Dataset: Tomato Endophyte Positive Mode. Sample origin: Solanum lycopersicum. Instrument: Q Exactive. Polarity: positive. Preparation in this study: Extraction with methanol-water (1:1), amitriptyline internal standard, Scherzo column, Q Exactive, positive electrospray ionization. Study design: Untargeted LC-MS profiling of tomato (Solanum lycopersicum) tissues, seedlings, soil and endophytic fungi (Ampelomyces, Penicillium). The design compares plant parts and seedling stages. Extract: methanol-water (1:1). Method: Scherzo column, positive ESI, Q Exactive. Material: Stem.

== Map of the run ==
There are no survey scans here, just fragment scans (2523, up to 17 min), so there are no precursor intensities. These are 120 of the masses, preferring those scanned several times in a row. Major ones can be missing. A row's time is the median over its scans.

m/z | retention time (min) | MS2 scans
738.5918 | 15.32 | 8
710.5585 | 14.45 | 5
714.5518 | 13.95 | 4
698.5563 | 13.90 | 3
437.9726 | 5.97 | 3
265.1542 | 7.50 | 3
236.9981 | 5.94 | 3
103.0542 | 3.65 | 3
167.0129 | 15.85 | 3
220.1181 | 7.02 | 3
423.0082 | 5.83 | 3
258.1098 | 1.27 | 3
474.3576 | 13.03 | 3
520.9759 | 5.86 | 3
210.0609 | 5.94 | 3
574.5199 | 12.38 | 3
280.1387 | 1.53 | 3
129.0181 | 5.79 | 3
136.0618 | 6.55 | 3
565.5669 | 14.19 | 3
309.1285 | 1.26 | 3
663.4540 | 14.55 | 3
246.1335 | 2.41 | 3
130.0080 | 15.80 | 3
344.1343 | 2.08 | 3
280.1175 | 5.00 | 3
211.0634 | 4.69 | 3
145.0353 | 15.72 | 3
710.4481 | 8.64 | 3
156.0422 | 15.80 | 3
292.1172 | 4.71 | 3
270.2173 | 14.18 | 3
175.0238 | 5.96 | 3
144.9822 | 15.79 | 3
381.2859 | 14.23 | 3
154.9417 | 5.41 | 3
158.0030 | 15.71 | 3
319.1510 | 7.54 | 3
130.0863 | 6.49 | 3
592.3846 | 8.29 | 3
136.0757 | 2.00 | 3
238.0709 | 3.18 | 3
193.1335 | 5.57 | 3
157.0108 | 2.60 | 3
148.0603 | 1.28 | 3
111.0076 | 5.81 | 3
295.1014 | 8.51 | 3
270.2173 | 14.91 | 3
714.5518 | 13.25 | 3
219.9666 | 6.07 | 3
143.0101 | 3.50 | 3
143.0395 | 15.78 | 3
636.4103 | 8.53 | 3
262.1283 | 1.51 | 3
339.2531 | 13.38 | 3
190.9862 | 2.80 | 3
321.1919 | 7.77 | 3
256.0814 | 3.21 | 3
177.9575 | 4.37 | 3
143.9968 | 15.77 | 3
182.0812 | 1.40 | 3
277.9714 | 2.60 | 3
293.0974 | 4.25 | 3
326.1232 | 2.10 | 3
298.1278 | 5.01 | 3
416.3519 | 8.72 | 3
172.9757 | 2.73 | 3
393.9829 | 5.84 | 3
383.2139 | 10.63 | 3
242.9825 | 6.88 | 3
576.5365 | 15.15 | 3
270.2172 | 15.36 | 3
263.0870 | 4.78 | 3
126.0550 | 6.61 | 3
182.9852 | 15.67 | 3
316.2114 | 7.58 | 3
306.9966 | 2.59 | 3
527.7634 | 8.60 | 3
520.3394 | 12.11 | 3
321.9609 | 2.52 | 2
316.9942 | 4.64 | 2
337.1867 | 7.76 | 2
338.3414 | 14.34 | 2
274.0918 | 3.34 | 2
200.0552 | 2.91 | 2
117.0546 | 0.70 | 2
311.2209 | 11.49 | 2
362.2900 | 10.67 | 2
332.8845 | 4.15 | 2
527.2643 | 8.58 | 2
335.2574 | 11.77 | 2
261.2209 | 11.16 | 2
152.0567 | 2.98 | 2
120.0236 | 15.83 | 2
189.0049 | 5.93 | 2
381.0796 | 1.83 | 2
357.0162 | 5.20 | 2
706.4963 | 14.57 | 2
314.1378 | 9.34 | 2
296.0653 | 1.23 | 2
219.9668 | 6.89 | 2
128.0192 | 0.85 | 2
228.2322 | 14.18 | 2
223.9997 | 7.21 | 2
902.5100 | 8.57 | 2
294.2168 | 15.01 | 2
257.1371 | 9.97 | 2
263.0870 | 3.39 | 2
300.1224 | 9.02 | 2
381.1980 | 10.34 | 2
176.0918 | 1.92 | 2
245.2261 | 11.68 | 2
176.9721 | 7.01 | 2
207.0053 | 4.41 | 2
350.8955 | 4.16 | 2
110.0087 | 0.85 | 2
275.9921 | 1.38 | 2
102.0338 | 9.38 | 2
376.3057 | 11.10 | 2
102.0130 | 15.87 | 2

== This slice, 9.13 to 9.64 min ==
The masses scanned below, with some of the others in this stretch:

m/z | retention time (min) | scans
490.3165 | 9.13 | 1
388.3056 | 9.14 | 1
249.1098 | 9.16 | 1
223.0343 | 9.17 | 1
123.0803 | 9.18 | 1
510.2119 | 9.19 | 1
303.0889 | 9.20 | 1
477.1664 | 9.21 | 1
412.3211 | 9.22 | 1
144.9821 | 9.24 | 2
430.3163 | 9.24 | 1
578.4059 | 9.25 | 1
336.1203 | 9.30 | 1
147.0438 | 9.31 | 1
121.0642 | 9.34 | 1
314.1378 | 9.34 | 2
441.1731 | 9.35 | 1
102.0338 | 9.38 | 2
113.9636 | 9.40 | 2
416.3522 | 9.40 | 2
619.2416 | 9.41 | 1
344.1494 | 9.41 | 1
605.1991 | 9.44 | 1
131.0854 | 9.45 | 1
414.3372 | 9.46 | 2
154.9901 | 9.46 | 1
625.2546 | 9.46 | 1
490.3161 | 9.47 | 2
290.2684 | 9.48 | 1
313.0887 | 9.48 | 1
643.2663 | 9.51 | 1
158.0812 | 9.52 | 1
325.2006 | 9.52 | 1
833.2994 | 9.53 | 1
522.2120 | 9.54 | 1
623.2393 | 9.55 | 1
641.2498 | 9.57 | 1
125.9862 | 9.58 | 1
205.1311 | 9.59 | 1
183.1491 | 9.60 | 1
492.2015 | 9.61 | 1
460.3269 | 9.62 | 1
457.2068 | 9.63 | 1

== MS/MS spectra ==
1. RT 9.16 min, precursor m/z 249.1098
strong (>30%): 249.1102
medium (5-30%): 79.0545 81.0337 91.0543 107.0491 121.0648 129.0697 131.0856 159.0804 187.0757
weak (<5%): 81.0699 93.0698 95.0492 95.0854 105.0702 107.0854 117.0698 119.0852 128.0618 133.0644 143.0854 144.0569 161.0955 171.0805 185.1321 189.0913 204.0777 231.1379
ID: Ion formula probably C12H18NaO4+. This spectrum alone may not be enough to confirm it.

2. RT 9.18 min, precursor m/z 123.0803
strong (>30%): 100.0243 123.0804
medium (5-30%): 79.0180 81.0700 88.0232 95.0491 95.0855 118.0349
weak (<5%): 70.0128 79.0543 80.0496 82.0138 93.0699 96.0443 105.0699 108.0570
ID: Precursor loses CO to 95.0855, C2H4 to 95.0491, C2H2O to 81.0700. C8H11O+; most likely C8H10O as [M+H]+. No structure assigned.

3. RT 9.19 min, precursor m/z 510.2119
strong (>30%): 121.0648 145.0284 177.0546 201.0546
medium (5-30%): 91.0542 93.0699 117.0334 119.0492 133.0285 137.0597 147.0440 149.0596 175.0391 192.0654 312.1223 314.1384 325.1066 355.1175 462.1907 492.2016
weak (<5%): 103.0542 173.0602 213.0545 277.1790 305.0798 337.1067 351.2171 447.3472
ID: [M+H]+ of C28H31NO8, probably Erythro-canabisine H, COc1cc(C(O)C(CO)Oc2ccc(C=CC(=O)NCCc3ccc(O)cc3)cc2OC)ccc1O. Likely class: Lignan glycosides.
Possible structures for C28H31NO8 [M+H]+ (probability):
  Erythro-canabisine H, COc1cc(C(O)C(CO)Oc2ccc(C=CC(=O)NCCc3ccc(O)cc3)cc2OC)ccc1O (0.74)
  other (0.26)

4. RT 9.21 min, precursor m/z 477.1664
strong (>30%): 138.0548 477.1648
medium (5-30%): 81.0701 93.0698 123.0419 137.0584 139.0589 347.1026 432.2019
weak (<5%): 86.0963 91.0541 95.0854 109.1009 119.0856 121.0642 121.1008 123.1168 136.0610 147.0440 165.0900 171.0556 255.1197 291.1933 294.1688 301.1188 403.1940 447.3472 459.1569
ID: Small ions: 109.1009 C8H13+, 95.0854 C7H11+, 93.0698 C7H9+, 86.0963 C5H12N+, 81.0701 C6H9+. No formula scored well. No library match.

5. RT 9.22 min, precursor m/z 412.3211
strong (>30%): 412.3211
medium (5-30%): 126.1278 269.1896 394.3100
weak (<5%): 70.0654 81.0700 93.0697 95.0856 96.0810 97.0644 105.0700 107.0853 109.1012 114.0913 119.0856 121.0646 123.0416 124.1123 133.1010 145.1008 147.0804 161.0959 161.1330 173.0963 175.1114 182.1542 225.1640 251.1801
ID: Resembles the [M+H-H2O]+ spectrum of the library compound (CC1=CC2C=C(C)C(C)C3C(CC(C)C)NC(=O)C23C(=O)CCC2OC(C)(C)OC2CC1, m/z 426.3003); the precursor differs by +H2 -O. 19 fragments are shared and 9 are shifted. That gives C27H42NO2+. The link is tentative.

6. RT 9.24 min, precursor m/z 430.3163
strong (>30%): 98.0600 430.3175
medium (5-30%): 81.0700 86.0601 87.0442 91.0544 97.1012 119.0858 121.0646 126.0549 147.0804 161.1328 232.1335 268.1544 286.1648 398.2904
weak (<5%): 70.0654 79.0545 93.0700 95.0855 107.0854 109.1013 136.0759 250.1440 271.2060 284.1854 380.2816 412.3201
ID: Precursor loses CH4O to 398.2904. Ion formula probably C23H44NO6+. Another ion of the same compound would help confirm this.

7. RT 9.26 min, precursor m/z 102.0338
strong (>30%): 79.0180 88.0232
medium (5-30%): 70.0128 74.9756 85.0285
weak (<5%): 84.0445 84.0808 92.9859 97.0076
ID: No formula scored well. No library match.

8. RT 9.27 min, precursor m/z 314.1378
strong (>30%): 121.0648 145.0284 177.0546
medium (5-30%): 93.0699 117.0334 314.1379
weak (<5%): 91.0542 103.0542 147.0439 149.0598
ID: C18H19NO4, seen as [M+H]+. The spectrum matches feruloyltyramine, COc1cc(C=CC(=O)NCCc2ccc(O)cc2)ccc1O (MSI level 2). Class: Benzenoids / Phenols.

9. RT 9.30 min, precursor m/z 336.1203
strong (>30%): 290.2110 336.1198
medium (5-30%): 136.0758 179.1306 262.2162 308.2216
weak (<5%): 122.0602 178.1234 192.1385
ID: Comes out with scan 8, and together they fit one molecule, C18H19NO4, as [M+H]+ there and [M+Na]+ here. The ion is then C18H19NNaO4+.

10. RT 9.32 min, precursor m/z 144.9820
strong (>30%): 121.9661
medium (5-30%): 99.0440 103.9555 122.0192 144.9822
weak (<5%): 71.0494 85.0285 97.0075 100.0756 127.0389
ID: Reads as inorganic or metal-containing ion.

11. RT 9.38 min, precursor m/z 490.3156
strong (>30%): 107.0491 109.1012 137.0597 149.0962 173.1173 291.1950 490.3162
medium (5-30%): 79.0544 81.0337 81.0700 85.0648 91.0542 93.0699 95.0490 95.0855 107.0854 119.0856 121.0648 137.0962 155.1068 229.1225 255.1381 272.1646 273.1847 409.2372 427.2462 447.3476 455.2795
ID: Ion formula C28H44NO6+; adduct and structure open.

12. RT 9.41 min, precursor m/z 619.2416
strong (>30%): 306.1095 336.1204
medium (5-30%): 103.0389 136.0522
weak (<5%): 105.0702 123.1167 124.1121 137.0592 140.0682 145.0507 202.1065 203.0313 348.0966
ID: Ion formula probably C35H36N2NaO7+.

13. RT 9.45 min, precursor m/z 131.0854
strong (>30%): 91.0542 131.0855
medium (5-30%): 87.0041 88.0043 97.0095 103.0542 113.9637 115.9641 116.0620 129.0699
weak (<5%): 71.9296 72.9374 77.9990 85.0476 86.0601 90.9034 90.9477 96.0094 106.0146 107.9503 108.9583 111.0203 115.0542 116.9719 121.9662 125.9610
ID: Precursor loses C2H4 to 103.0542. Ion formula probably C10H11+.

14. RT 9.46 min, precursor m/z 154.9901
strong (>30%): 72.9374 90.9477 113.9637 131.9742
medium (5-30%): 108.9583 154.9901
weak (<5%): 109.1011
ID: Reads as inorganic or metal-containing ion.

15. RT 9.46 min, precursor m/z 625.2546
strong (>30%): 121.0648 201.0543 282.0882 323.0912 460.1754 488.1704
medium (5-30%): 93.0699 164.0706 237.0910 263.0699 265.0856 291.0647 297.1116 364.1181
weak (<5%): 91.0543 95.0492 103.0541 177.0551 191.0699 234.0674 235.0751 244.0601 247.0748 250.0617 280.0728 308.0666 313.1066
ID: Tentatively Cannabisin D, COc1cc(C2c3cc(O)c(OC)cc3C=C(C(=O)NCCc3ccc(O)cc3)C2C(=O)NCCc2ccc(O)cc2)ccc1O or a related isomer (C36H36N2O8, [M+H]+).
Possible structures for C36H36N2O8 [M+H]+ (probability):
  Cannabisin D, COc1cc(C2c3cc(O)c(OC)cc3C=C(C(=O)NCCc3ccc(O)cc3)C2C(=O)NCCc2ccc(O)cc2)ccc1O (0.32)
  COc1cc(C2c3cc(O)c(OC)cc3C(=CC(=O)NCCc3ccc(O)cc3)C2C(=O)NCCc2ccc(O)cc2)ccc1O (0.08)
  Grossamide or its isomer, COc1cc(C2Oc3c(OC)cc(C=CC(=O)NCCc4ccc(O)cc4)cc3C2C(=O)NCCc2ccc(O)cc2)ccc1O (0.06)
  Heliotropamide, COc1cc(C=C2C(=O)N(CCc3ccc(O)cc3)C(c3ccc(O)c(OC)c3)C2C(=O)NCCc2ccc(O)cc2)ccc1O (0.03)
  COc1cc(C=C(C(=O)NCCc2ccc(O)cc2)C(=Cc2ccc(O)c(OC)c2)C(=O)NCCc2ccc(O)cc2)ccc1O (0.03)
  other (0.48)

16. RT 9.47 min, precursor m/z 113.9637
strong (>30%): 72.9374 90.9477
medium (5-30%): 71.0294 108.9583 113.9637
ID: Reads as iron adduct ion (FeC2H4NO+).

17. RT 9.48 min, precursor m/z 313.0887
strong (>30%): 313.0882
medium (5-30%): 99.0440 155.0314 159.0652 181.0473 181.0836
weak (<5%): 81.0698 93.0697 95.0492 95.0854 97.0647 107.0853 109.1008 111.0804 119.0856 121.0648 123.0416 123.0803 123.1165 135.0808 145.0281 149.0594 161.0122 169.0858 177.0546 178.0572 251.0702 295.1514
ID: Precursor loses C5H8O4 to 181.0473. Ion formula probably C12H18NaO8+.

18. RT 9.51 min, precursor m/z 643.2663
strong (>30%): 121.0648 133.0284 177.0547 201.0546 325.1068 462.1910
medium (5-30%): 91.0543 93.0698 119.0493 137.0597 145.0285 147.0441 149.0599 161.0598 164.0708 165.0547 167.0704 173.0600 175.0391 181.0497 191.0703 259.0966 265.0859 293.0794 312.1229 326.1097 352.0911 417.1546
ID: [M+H]+ of C36H38N2O9; best candidate, uncertain: Cannabisin E, COc1cc(C(O)C(Oc2ccc(C=CC(=O)NCCc3ccc(O)cc3)cc2OC)C(=O)NCCc2ccc(O)cc2)ccc1O.
Possible structures for C36H38N2O9 [M+H]+ (probability):
  Cannabisin E, COc1cc(C(O)C(Oc2ccc(C=CC(=O)NCCc3ccc(O)cc3)cc2OC)C(=O)NCCc2ccc(O)cc2)ccc1O (0.57)
  COc1cc(C=CC(=O)NCCc2ccc(O)cc2)cc(OC(C(=O)NCCc2ccc(O)cc2)C(O)c2ccc(O)c(OC)c2)c1 (0.11)
  other (0.32)

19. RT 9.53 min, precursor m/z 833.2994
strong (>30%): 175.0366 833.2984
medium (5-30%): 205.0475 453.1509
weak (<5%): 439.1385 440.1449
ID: C42H50NaO16+; most likely C42H50O16 as [M+Na]+. No structure assigned.
Possible structures for C42H50O16 [M+Na]+ (probability):
  COc1cc(C(O)C(CO)Oc2c(OC)cc(C3OCC4C(c5cc(OC)c(OC(CO)C(O)c6ccc(O)c(OC)c6)c(OC)c5)OCC34)cc2OC)ccc1O (0.22)
  COc1cc(C(O)C(CO)Oc2ccc(C(O)C(CO)Oc3c(OC)cc(C4OCC5C(c6cc(OC)c(O)c(OC)c6)OCC45)cc3OC)cc2OC)ccc1O (0.06)
  COc1cc(C(O)C(CO)Oc2c(OC)cc(C(O)C(CO)Oc3c(OC)cc(C4Oc5c(OC)cc(C=CCO)cc5C4CO)cc3OC)cc2OC)ccc1O (0.05)
  COc1cc(C(O)C(CO)Oc2c(OC)cc(C3OCC4C(c5cc(OC)c(OC(CO)C(O)c6cccc(O)c6OC)c(OC)c5)OCC34)cc2OC)ccc1O (0.04)
  other (0.63)

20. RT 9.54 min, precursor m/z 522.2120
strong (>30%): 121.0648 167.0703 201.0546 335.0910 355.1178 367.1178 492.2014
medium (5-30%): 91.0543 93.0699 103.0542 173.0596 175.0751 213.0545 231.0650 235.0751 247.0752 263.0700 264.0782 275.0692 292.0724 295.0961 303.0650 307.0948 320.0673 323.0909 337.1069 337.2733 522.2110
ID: C29H32NO8+; most likely C29H31NO8 as [M+H]+. No structure assigned. Likely class: 2-arylbenzofuran flavonoids.
Possible structures for C29H31NO8 [M+H]+ (probability):
  COc1cc(C2Oc3c(OC)cc(C=CC(=O)NCCc4ccc(O)cc4)cc3C2CO)cc(OC)c1O (in silico) (0.22)
  other (0.78)

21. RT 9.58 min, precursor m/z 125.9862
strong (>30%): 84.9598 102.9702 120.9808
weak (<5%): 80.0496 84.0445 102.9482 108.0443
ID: Reads as calcium adduct ion (CaC3H4NO2+).

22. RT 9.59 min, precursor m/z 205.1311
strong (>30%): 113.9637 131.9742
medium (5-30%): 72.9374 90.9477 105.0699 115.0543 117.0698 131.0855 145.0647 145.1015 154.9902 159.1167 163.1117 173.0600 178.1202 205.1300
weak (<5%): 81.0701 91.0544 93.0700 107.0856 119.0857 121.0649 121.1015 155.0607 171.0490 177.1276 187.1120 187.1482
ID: Precursor loses HCN to 178.1202. Ion formula probably C10H18N2NaO+. Some main peaks are unassigned, so the spectrum may be mixed.

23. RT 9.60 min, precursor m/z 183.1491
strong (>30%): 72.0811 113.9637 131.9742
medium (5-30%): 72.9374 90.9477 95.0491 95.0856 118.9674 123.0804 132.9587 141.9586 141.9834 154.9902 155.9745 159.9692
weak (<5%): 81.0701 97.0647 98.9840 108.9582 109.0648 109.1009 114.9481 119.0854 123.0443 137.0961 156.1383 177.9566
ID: C10H19N2O+; most likely C10H18N2O as [M+H]+. No structure assigned. Some main peaks are unassigned, so the spectrum may be mixed.

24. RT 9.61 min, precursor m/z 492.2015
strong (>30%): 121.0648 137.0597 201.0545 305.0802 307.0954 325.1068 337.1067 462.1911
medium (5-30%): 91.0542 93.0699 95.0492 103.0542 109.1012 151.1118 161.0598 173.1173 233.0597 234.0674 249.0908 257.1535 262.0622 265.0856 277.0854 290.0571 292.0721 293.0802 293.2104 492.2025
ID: Precursor loses CH2O to 462.1911. [M+H]+ of C28H29NO7; best candidate, uncertain: COc1cc(C2Oc3c(OC)cc(C=CC(=O)NCCc4ccc(O)cc4)cc3C2CO)ccc1O. Likely class: 2-arylbenzofuran flavonoids.
Possible structures for C28H29NO7 [M+H]+ (probability):
  COc1cc(C2Oc3c(OC)cc(C=CC(=O)NCCc4ccc(O)cc4)cc3C2CO)ccc1O (0.52)
  other (0.48)

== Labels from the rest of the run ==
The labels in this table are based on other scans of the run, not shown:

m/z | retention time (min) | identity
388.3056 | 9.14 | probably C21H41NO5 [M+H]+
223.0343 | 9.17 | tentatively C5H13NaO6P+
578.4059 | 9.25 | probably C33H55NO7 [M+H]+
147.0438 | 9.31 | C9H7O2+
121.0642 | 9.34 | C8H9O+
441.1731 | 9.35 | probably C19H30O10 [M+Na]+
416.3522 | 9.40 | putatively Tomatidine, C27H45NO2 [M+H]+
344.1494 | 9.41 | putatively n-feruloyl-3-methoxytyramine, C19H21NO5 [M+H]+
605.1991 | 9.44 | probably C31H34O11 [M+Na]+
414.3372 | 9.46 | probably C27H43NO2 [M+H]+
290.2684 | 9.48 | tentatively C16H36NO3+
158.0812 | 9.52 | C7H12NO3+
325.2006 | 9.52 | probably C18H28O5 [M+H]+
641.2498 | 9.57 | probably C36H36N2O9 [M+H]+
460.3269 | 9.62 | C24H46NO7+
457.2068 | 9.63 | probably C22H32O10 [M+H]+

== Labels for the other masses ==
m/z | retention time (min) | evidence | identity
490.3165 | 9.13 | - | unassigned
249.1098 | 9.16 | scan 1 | tentatively C12H18NaO4+
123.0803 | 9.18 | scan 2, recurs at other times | probably C8H10O [M+H]+ (perhaps background, or a peak's tail)
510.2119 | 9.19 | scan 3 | likely Erythro-canabisine H, C28H31NO8 [M+H]+
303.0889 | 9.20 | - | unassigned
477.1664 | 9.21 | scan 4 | unassigned
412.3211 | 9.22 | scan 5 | C27H42NO2+
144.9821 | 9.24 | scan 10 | probably an inorganic or metal-containing ion
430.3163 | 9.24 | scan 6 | tentatively C23H44NO6+
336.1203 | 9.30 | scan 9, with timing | probably [M+Na]+ of the molecule that gives 314.1378 (putatively feruloyltyramine)
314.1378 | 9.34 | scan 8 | putatively feruloyltyramine, C18H19NO4 [M+H]+
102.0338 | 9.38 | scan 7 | unassigned
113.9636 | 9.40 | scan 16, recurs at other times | probably an iron adduct ion (perhaps background, or a peak's tail)
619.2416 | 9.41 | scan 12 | tentatively C35H36N2NaO7+
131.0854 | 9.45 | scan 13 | tentatively C10H11+
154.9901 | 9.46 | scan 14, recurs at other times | probably an inorganic or metal-containing ion (perhaps background, or a peak's tail)
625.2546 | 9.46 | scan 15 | tentatively Cannabisin D or an isomer, C36H36N2O8 [M+H]+
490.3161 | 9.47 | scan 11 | C28H44NO6+
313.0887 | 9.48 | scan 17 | tentatively C12H18NaO8+
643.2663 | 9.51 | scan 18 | tentatively Cannabisin E, C36H38N2O9 [M+H]+
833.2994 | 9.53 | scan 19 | probably C42H50O16 [M+Na]+
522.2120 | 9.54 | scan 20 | probably C29H31NO8 [M+H]+
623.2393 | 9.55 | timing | probably [M+H-H2O]+ of the molecule that gives 641.2498 (C36H36N2O9)
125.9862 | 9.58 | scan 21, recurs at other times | probably a calcium adduct ion (perhaps background, or a peak's tail)
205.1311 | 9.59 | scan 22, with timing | probably [M+Na]+ of the molecule that gives 183.1491 (C10H18N2O)
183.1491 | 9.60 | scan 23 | probably C10H18N2O [M+H]+ (the spectrum may be mixed)
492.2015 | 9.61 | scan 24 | tentatively COc1cc(C2Oc3c(OC)cc(C=CC(=O)NCCc4ccc(O)cc4)cc3C2CO)ccc1O, C28H29NO7 [M+H]+

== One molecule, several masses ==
- At 9.34 min, 2 masses probably come from one molecule, putatively feruloyltyramine (C18H19NO4): 314.1378 [M+H]+ and 336.1203 [M+Na]+.
- At 9.57 min, 2 masses probably come from one molecule, C36H36N2O9: 641.2498 [M+H]+ and 623.2393 [M+H-H2O]+.
- At 9.60 min, 2 masses probably come from one molecule, C10H18N2O: 183.1491 [M+H]+ and 205.1311 [M+Na]+.